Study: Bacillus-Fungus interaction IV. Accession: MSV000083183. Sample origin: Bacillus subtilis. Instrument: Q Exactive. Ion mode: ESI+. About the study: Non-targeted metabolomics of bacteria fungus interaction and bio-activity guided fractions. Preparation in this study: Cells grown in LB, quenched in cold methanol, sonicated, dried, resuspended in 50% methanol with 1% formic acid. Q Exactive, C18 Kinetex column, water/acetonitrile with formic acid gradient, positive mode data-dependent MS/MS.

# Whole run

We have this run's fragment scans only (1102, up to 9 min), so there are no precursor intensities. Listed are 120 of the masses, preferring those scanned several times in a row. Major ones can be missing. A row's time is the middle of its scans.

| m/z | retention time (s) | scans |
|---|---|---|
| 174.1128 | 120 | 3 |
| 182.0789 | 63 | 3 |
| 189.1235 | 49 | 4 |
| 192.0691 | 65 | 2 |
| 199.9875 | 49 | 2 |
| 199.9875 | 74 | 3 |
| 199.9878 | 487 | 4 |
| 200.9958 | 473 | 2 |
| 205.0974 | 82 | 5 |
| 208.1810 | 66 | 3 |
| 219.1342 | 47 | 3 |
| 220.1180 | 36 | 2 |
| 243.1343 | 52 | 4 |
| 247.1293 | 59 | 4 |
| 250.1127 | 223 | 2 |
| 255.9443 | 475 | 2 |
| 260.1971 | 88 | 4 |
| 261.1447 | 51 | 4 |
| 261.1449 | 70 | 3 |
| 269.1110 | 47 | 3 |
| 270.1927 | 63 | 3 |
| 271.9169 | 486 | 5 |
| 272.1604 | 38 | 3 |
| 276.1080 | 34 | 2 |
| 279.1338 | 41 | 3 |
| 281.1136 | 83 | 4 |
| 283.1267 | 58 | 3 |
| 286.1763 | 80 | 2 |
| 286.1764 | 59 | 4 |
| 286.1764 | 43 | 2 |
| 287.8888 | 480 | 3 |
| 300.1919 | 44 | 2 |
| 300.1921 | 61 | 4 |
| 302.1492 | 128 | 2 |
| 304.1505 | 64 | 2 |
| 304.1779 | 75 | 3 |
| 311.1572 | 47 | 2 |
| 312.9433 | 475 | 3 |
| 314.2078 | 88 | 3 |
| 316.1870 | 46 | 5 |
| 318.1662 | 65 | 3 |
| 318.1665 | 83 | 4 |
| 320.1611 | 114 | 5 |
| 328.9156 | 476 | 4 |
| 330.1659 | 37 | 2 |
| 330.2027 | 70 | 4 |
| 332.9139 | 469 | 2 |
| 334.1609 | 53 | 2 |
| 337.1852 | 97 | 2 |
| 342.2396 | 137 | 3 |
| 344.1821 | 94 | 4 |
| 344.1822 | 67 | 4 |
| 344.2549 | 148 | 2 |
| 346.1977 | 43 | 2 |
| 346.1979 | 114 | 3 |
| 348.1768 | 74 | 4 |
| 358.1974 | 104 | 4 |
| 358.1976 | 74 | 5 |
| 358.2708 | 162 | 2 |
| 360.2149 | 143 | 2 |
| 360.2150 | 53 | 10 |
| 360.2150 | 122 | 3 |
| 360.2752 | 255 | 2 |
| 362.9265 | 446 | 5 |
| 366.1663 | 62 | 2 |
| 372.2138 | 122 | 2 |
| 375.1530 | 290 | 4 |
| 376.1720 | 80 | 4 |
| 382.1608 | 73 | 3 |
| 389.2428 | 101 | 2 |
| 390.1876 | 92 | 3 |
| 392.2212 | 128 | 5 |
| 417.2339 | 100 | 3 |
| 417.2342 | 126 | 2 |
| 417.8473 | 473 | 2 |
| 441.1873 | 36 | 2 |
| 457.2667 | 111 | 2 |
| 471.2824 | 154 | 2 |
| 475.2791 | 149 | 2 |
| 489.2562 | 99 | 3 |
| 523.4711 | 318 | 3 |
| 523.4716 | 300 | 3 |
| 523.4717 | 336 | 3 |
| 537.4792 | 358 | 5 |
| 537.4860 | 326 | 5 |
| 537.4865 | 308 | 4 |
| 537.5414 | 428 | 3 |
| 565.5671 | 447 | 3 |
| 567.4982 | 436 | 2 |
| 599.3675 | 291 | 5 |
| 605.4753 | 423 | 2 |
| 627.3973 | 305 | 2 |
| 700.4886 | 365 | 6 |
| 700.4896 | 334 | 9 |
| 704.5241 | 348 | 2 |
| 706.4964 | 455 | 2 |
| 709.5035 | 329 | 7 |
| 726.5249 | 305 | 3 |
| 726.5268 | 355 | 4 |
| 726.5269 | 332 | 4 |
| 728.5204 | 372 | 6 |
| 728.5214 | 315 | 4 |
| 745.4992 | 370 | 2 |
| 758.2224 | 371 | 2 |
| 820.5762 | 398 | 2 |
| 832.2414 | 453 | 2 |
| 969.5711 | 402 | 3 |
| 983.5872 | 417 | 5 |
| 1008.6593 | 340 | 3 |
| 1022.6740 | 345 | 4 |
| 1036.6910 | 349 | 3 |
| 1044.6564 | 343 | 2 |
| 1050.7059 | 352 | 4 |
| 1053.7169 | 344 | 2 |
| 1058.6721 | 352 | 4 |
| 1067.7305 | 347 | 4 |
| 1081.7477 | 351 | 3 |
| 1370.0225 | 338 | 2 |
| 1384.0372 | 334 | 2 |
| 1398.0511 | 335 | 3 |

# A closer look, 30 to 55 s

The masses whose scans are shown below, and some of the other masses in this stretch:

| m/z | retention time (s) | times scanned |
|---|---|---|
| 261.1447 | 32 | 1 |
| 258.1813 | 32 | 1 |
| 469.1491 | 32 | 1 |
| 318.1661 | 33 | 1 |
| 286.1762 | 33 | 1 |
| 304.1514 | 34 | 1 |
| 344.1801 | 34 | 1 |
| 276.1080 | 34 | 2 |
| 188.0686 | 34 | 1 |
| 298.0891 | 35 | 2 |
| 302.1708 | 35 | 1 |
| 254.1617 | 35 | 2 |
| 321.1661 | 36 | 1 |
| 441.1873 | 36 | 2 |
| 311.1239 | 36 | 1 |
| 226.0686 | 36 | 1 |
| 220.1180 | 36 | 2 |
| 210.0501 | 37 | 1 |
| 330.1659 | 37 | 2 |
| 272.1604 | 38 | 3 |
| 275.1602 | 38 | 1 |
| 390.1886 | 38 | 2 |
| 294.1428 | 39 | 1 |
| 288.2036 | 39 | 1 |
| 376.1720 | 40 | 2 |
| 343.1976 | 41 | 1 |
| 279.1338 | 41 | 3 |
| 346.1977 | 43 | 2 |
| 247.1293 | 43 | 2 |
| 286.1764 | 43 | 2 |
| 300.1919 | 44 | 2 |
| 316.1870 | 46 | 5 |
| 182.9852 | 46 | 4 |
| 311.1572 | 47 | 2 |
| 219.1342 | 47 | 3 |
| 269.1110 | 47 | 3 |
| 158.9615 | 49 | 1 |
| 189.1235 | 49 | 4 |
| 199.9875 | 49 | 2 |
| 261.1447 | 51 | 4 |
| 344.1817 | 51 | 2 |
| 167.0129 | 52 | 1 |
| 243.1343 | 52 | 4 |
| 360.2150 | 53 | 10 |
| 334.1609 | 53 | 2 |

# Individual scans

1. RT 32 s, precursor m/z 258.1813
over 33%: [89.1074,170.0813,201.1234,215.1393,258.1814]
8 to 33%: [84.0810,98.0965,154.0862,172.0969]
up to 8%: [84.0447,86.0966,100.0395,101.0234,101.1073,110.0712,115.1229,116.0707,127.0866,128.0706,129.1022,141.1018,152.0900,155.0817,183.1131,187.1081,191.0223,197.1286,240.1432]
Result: Tentative composition C12H24N3O3+.
Peaks: 258.1814 = C12H24N3O3+ precursor | 215.1393 = C10H19N2O3+ | 201.1234 = C9H17N2O3+ | 197.1286 = C10H17N2O2+ | 183.1131 = C9H15N2O2+ | 172.0969 = C8H14NO3+ | 170.0813 = C8H12NO3+ | 154.0862 = C8H12NO2+ | 129.1022 = C6H13N2O+ | 127.0866 = C6H11N2O+ | 101.0234 = C4H5O3+ | 98.0965 = C6H12N+ | 89.1074 = C4H13N2+ | 84.0810 = C5H10N+

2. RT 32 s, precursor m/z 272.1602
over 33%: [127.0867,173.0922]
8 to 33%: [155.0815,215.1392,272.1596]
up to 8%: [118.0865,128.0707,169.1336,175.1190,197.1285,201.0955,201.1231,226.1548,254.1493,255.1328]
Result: [M+H]+ of C12H21N3O4; a weak lead is Gly-Pro-Val, CC(C)C(NC(=O)C1CCCN1C(=O)CN)C(=O)O or something close to it.
Peaks: 272.1596 = C12H22N3O4+ precursor | 215.1392 = C10H19N2O3+ | 197.1285 = C10H17N2O2+ | 173.0922 = C7H13N2O3+ | 169.1336 = C9H17N2O+ | 155.0815 = C7H11N2O2+ | 127.0867 = C6H11N2O+

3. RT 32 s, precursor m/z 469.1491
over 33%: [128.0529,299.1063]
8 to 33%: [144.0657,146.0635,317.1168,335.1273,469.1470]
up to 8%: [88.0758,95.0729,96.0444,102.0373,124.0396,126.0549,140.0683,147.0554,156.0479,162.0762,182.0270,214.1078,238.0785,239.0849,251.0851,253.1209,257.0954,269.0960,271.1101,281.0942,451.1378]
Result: Low-mass fragments fit 144.0657 C6H10NO3+. Candidate ion formulas, none certain: C17H29N2O11S+, score 0.25. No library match.

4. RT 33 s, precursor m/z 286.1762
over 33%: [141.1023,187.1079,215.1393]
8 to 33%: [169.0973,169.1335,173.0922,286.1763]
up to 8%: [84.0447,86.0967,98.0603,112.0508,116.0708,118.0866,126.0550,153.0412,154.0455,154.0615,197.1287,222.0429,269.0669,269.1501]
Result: [M+H]+ of C13H23N3O4; a weak lead is Ala-Pro-Val, CC(N)C(=O)N1CCCC1C(=O)NC(C(=O)O)C(C)C or something close to it. Class: Carboxylic acids and derivatives.
Peaks: 286.1763 = C13H24N3O4+ precursor | 215.1393 = C10H19N2O3+ | 197.1287 = C10H17N2O2+ | 187.1079 = C8H15N2O3+ | 173.0922 = C7H13N2O3+ | 169.1335 = C9H17N2O+ | 169.0973 = C8H13N2O2+ | 141.1023 = C7H13N2O+

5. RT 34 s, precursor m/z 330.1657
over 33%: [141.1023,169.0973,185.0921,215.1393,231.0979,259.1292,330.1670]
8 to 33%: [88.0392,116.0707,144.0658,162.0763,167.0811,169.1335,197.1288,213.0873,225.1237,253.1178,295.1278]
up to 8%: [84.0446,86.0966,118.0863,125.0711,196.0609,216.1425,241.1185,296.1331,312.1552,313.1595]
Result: [M+H]+ of C14H23N3O6; probably Asp-Pro-Val, CC(C)C(NC(=O)C1CCCN1C(=O)C(N)CC(=O)O)C(=O)O or a near isomer.
Peaks: 330.1670 = C14H24N3O6+ precursor | 312.1552 = C14H22N3O5+ | 259.1292 = C11H19N2O5+ | 253.1178 = C12H17N2O4+ | 231.0979 = C9H15N2O5+ | 225.1237 = C11H17N2O3+ | 215.1393 = C10H19N2O3+ | 213.0873 = C9H13N2O4+ | 197.1288 = C10H17N2O2+ | 196.0609 = C9H10NO4+ | 185.0921 = C8H13N2O3+ | 169.1335 = C9H17N2O+ | 169.0973 = C8H13N2O2+ | 167.0811 = C8H11N2O2+ | 162.0763 = C6H12NO4+ | 144.0658 = C6H10NO3+ | 141.1023 = C7H13N2O+ | 125.0711 = C6H9N2O+ | 118.0863 = C5H12NO2+ | 116.0707 = C5H10NO2+ | 88.0392 = C3H6NO2+ | 86.0966 = C5H12N+ | 84.0446 = C4H6NO+

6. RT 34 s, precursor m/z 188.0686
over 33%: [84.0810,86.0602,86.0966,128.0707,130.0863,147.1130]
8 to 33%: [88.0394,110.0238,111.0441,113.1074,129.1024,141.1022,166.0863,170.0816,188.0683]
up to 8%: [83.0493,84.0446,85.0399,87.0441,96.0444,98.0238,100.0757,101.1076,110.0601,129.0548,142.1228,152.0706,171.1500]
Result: Tentatively Phenylalanine, NC(Cc1ccccc1)C(=O)O (C9H11NO2, [M+Na]+). Another ion of the same compound would help confirm this.
Peaks: 188.0683 = C9H11NNaO2+ precursor | 128.0707 = C6H10NO2+ | 111.0441 = C6H7O2+ | 110.0601 = C6H8NO+ | 110.0238 = C5H4NO2+ | 100.0757 = C5H10NO+ | 98.0238 = C4H4NO2+ | 88.0394 = C3H6NO2+ | 86.0602 = C4H8NO+ | 84.0810 = C5H10N+ | 84.0446 = C4H6NO+

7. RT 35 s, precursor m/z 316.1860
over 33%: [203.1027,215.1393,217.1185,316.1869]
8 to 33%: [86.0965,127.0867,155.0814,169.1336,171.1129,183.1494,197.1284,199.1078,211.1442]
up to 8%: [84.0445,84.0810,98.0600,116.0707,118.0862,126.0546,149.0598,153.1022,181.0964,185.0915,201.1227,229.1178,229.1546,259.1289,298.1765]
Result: [M+H]+ of C14H25N3O5; a weak lead is Ile-Pro-Ser, CCC(C)C(N)C(=O)N1CCCC1C(=O)NC(CO)C(=O)O or something close to it.
Peaks: 316.1869 = C14H26N3O5+ precursor | 298.1765 = C14H24N3O4+ | 217.1185 = C9H17N2O4+ | 215.1393 = C10H19N2O3+ | 211.1442 = C11H19N2O2+ | 203.1027 = C8H15N2O4+ | 199.1078 = C9H15N2O3+ | 197.1284 = C10H17N2O2+ | 183.1494 = C10H19N2O+ | 171.1129 = C8H15N2O2+ | 169.1336 = C9H17N2O+ | 155.0814 = C7H11N2O2+ | 127.0867 = C6H11N2O+ | 116.0707 = C5H10NO2+ | 98.0600 = C5H8NO+ | 86.0965 = C5H12N+
Candidates for C14H25N3O5 [M+H]+, with the chance of each: Ile-Pro-Ser, CCC(C)C(N)C(=O)N1CCCC1C(=O)NC(CO)C(=O)O, p=14% | Leu-Pro-Ser, CC(C)CC(N)C(=O)N1CCCC1C(=O)NC(CO)C(=O)O, p=6% | none of these, p=80%

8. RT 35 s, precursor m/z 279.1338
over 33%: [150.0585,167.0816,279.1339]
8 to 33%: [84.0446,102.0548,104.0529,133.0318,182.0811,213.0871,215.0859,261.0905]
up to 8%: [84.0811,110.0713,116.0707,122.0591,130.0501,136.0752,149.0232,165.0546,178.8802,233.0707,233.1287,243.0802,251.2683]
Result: Tentative composition C14H19N2O4+. A better scan would help confirm this.
Peaks: 279.1339 = C14H19N2O4+ precursor | 233.1287 = C13H17N2O2+ | 213.0871 = C9H13N2O4+ | 182.0811 = C9H12NO3+ | 167.0816 = C8H11N2O2+ | 165.0546 = C9H9O3+ | 149.0232 = C8H5O3+ | 136.0752 = C8H10NO+ | 130.0501 = C5H8NO3+ | 116.0707 = C5H10NO2+ | 102.0548 = C4H8NO2+ | 84.0811 = C5H10N+ | 84.0446 = C4H6NO+

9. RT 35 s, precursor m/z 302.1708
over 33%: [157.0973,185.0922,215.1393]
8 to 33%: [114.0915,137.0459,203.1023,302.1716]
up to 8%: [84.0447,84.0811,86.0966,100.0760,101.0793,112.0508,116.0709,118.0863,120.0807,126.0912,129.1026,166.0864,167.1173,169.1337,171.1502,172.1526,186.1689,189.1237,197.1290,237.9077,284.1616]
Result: [M+H]+ of C13H23N3O5; a weak lead is Ser-Pro-Val, CC(C)C(NC(=O)C1CCCN1C(=O)C(N)CO)C(=O)O or something close to it. Class: Carboxylic acids and derivatives.
Peaks: 302.1716 = C13H24N3O5+ precursor | 284.1616 = C13H22N3O4+ | 215.1393 = C10H19N2O3+ | 203.1023 = C8H15N2O4+ | 185.0922 = C8H13N2O3+ | 169.1337 = C9H17N2O+ | 166.0864 = C9H12NO2+ | 157.0973 = C7H13N2O2+ | 129.1026 = C6H13N2O+ | 126.0912 = C7H12NO+ | 120.0807 = C8H10N+ | 118.0863 = C5H12NO2+ | 116.0709 = C5H10NO2+ | 114.0915 = C6H12NO+ | 84.0811 = C5H10N+

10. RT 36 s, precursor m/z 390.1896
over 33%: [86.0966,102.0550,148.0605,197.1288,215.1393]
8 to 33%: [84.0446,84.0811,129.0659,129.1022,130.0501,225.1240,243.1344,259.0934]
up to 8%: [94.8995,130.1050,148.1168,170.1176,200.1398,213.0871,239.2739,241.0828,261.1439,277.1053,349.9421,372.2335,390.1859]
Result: [M+H]+ of C16H27N3O8; a weak lead is Glu-Leu-Glu, CC(C)CC(NC(=O)C(N)CCC(=O)O)C(=O)NC(CCC(=O)O)C(=O)O or something close to it.
Peaks: 390.1859 = C16H28N3O8+ precursor | 261.1439 = C11H21N2O5+ | 259.0934 = C10H15N2O6+ | 243.1344 = C11H19N2O4+ | 241.0828 = C10H13N2O5+ | 225.1240 = C11H17N2O3+ | 215.1393 = C10H19N2O3+ | 197.1288 = C10H17N2O2+ | 170.1176 = C9H16NO2+ | 148.0605 = C5H10NO4+ | 130.0501 = C5H8NO3+ | 129.1022 = C6H13N2O+ | 129.0659 = C5H9N2O2+ | 102.0550 = C4H8NO2+ | 86.0966 = C5H12N+ | 84.0811 = C5H10N+ | 84.0446 = C4H6NO+

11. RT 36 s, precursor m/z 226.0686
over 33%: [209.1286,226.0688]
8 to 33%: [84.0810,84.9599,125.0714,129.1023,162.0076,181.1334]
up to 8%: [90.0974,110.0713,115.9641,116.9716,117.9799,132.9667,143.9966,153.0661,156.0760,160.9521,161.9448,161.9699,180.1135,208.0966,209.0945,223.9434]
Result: Composition C8H13NNaO5+; not identified further. Another ion of the same compound would help confirm this.

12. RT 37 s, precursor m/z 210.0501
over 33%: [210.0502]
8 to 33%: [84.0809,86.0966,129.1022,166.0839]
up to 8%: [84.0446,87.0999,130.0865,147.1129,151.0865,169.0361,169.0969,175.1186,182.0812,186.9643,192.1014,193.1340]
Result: Elutes with scan 6, and the two masses fit one molecule, C9H11NO2, as [M+Na]+ there and [M+2Na-H]+ here. Going by this scan only: Low-mass fragments fit 84.0446 C4H6NO+. Often a marker: 84.0446 (glutamate or glutamine fragment); isomers are possible. No formula scored well. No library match.

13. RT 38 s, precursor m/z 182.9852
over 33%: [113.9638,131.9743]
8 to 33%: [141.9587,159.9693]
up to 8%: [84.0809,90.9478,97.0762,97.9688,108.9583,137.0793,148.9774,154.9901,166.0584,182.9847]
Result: Reads as inorganic or metal-containing ion.

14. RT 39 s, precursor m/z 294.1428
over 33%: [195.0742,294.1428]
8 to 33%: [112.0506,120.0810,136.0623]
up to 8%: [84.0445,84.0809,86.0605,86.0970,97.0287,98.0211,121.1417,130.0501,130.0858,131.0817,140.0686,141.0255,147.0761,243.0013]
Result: Appears at about the same time as scan 2, and together they fit one molecule, C12H21N3O4, as [M+H]+ there and [M+Na]+ here. That would make the ion C12H21N3NaO4+.
Peaks: 294.1428 = C12H21N3NaO4+ precursor | 195.0742 = C7H12N2NaO3+ | 147.0761 = C5H11N2O3+ | 140.0686 = C5H11NNaO2+ | 136.0623 = C7H8N2O+• | 131.0817 = C5H11N2O2+ | 130.0858 = C6H12NO2+ | 130.0501 = C5H8NO3+ | 120.0810 = C8H10N+ | 112.0506 = C4H6N3O+ | 98.0211 = C2H5NNaO2+ | 97.0287 = C5H5O2+ | 86.0970 = C5H12N+ | 86.0605 = C4H8NO+ | 84.0809 = C5H10N+ | 84.0445 = C4H6NO+

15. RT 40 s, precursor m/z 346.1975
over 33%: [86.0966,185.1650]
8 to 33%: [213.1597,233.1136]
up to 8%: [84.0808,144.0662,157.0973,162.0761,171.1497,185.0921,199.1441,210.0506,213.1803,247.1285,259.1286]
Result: C15H28N3O6+; most likely C15H27N3O6 as [M+H]+. No structure assigned.
Peaks: 259.1286 = C11H19N2O5+ | 233.1136 = C9H17N2O5+ | 213.1597 = C11H21N2O2+ | 185.1650 = C10H21N2O+ | 185.0921 = C8H13N2O3+ | 157.0973 = C7H13N2O2+ | 86.0966 = C5H12N+

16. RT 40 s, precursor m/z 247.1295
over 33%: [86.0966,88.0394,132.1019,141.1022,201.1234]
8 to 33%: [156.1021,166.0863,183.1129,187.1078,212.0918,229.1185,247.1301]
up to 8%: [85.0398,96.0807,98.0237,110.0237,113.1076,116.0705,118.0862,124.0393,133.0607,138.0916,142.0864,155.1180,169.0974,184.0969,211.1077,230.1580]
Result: C10H18N2O5, seen as [M+H]+. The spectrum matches aspartylleucine, CC(C)CC(NC(=O)C(N)CC(=O)O)C(=O)O (MSI level 2). Regioisomers cannot be ruled out by MS2.
Peaks: 247.1301 = C10H19N2O5+ precursor | 229.1185 = C10H17N2O4+ | 212.0918 = C10H14NO4+ | 201.1234 = C9H17N2O3+ | 187.1078 = C8H15N2O3+ | 184.0969 = C9H14NO3+ | 183.1129 = C9H15N2O2+ | 169.0974 = C8H13N2O2+ | 166.0863 = C9H12NO2+ | 156.1021 = C8H14NO2+ | 155.1180 = C8H15N2O+ | 141.1022 = C7H13N2O+ | 132.1019 = C6H14NO2+ | 124.0393 = C6H6NO2+ | 116.0705 = C5H10NO2+ | 113.1076 = C6H13N2+ | 110.0237 = C5H4NO2+ | 98.0237 = C4H4NO2+ | 88.0394 = C3H6NO2+ | 86.0966 = C5H12N+ | 85.0398 = C3H5N2O+

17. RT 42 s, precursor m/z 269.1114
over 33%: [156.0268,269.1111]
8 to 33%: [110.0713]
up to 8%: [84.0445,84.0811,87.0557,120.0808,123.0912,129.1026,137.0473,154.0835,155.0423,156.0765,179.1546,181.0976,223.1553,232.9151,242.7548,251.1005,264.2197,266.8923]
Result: Comes out with scan 16, and the two masses fit one molecule, C10H18N2O5, as [M+H]+ there and [M+Na]+ here. The ion is then C10H18N2NaO5+.
Peaks: 269.1111 = C10H18N2NaO5+ precursor | 251.1005 = C10H16N2NaO4+ | 181.0976 = C9H13N2O2+ | 156.0268 = C4H7NNaO4+ | 155.0423 = C4H8N2NaO3+ | 154.0835 = C6H13NNaO2+ | 129.1026 = C6H13N2O+ | 123.0912 = C7H11N2+ | 120.0808 = C8H10N+ | 84.0811 = C5H10N+ | 84.0445 = C4H6NO+

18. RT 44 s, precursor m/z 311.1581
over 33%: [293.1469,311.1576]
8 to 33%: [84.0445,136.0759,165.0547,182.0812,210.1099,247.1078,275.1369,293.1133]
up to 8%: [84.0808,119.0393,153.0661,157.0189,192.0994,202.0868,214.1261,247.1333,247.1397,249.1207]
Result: C13H24N2NaO5+; most likely C13H24N2O5 as [M+Na]+. No structure assigned. Another ion of the same compound would help confirm this.
Peaks: 311.1576 = C13H24N2NaO5+ precursor | 293.1469 = C13H22N2NaO4+ | 249.1207 = C11H18N2NaO3+ | 210.1099 = C9H17NNaO3+ | 202.0868 = C12H12NO2+ | 192.0994 = C9H15NNaO2+ | 182.0812 = C9H12NO3+ | 165.0547 = C9H9O3+ | 153.0661 = C7H9N2O2+ | 136.0759 = C8H10NO+ | 84.0808 = C5H10N+ | 84.0445 = C4H6NO+

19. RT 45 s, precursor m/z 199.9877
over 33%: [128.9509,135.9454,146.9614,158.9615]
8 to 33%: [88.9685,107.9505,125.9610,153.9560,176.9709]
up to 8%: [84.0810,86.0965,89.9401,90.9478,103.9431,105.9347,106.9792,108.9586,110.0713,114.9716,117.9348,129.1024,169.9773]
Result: Reads as inorganic or metal-containing ion.

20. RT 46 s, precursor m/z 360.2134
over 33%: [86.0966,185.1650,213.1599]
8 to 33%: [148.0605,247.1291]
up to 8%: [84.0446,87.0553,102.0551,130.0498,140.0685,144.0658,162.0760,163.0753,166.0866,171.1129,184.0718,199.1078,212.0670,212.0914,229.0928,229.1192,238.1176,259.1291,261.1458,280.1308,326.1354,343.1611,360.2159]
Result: C16H30N3O6+; most likely C16H29N3O6 as [M+H]+. No structure assigned. Class: Polypeptides.
Peaks: 360.2159 = C16H30N3O6+ precursor | 259.1291 = C11H19N2O5+ | 247.1291 = C10H19N2O5+ | 213.1599 = C11H21N2O2+ | 185.1650 = C10H21N2O+ | 148.0605 = C5H10NO4+ | 86.0966 = C5H12N+
Candidates for C16H29N3O6 [M+H]+, with the chance of each: Leu-Val-Glu, CC(C)CC(N)C(=O)NC(C(=O)NC(CCC(=O)O)C(=O)O)C(C)C, p=18% | Ile-Val-Glu, CCC(C)C(N)C(=O)NC(C(=O)NC(CCC(=O)O)C(=O)O)C(C)C, p=9% | Val-Leu-Glu, CC(C)CC(NC(=O)C(N)C(C)C)C(=O)NC(CCC(=O)O)C(=O)O, p=4% | none of these, p=69%

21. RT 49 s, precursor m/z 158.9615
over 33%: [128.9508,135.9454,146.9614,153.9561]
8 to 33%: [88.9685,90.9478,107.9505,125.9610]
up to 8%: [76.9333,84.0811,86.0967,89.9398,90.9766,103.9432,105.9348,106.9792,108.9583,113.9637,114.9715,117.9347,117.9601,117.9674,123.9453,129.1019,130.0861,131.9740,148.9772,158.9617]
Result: Reads as salt cluster ion.

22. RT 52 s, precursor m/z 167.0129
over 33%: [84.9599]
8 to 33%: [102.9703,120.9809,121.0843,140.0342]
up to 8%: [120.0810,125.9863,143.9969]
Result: Likely calcium adduct ion: CaC5H7N2O2+.

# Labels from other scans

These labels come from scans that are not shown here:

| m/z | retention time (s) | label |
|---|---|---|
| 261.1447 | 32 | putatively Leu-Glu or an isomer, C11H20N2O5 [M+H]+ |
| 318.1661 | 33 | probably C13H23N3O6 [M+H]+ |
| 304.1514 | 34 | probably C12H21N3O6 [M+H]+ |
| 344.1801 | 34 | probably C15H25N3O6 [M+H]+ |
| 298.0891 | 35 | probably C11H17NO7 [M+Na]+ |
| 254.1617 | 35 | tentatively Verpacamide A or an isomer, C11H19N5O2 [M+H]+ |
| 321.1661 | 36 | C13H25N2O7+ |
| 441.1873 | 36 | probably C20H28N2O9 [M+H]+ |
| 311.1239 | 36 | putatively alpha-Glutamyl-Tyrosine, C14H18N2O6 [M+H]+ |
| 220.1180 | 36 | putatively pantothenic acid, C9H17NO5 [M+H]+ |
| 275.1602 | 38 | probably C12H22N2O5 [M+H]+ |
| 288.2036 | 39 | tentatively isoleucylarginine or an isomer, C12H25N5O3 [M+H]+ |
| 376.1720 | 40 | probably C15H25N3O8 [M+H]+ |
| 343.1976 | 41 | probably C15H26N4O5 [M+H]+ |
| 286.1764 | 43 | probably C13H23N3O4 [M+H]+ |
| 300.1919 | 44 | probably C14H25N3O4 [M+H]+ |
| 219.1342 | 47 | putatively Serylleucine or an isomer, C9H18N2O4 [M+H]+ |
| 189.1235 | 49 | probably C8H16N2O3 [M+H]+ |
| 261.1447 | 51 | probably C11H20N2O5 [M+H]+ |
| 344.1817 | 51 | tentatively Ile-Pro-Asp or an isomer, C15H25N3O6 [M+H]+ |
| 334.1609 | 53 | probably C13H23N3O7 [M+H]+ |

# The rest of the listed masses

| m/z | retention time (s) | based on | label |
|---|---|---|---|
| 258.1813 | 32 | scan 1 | tentatively C12H24N3O3+ |
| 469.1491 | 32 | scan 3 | unlabelled |
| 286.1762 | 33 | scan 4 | tentatively Ala-Pro-Val or an isomer, C13H23N3O4 [M+H]+ |
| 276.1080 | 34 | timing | probably [M+H]+ of the molecule that gives 298.0891 (C11H17NO7) |
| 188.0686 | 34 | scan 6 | tentatively Phenylalanine, C9H11NO2 [M+Na]+ |
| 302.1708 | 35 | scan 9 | tentatively Ser-Pro-Val or an isomer, C13H23N3O5 [M+H]+ |
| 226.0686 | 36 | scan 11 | probably C8H13NNaO5+ |
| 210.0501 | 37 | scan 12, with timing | probably [M+2Na-H]+ of the molecule that gives 188.0686 (tentatively Phenylalanine) |
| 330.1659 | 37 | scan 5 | likely Asp-Pro-Val or an isomer, C14H23N3O6 [M+H]+ |
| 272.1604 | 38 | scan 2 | tentatively Gly-Pro-Val or an isomer, C12H21N3O4 [M+H]+ |
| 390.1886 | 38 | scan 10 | tentatively Glu-Leu-Glu or an isomer, C16H27N3O8 [M+H]+ |
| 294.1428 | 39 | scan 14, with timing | probably [M+Na]+ of the molecule that gives 272.1604 (tentatively Gly-Pro-Val or an isomer) |
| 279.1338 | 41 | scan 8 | tentatively C14H19N2O4+ |
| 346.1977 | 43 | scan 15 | probably C15H27N3O6 [M+H]+ |
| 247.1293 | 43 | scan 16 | putatively aspartylleucine or an isomer, C10H18N2O5 [M+H]+ |
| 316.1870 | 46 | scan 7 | tentatively Ile-Pro-Ser or an isomer, C14H25N3O5 [M+H]+ |
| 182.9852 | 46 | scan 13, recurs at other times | probably an inorganic or metal-containing ion (perhaps background, or a peak's tail) |
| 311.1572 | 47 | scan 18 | probably C13H24N2O5 [M+Na]+ |
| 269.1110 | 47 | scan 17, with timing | probably [M+Na]+ of the molecule that gives 247.1293 (putatively aspartylleucine or an isomer) |
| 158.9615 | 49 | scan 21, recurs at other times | probably a salt cluster ion (perhaps background, or a peak's tail) |
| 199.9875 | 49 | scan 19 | probably an inorganic or metal-containing ion |
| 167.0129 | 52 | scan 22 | probably a calcium adduct ion |
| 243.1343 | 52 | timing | probably [M+H-H2O]+ of the molecule that gives 261.1447 (C11H20N2O5) |
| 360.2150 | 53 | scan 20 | probably C16H29N3O6 [M+H]+ |

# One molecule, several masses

- At 34 s, 2 masses probably come from one molecule, tentatively Phenylalanine (C9H11NO2): 188.0686 [M+Na]+ and 210.0501 [M+2Na-H]+.
- At 35 s, 2 masses probably come from one molecule, C11H17NO7: 298.0891 [M+Na]+ and 276.1080 [M+H]+.
- At 38 s, 2 masses probably come from one molecule, tentatively Gly-Pro-Val or an isomer (C12H21N3O4): 272.1604 [M+H]+ and 294.1428 [M+Na]+.
- At 43 s, 2 masses probably come from one molecule, putatively aspartylleucine or an isomer (C10H18N2O5): 247.1293 [M+H]+ and 269.1110 [M+Na]+.
- At 51 s, 2 masses probably come from one molecule, C11H20N2O5: 261.1447 [M+H]+ and 243.1343 [M+H-H2O]+.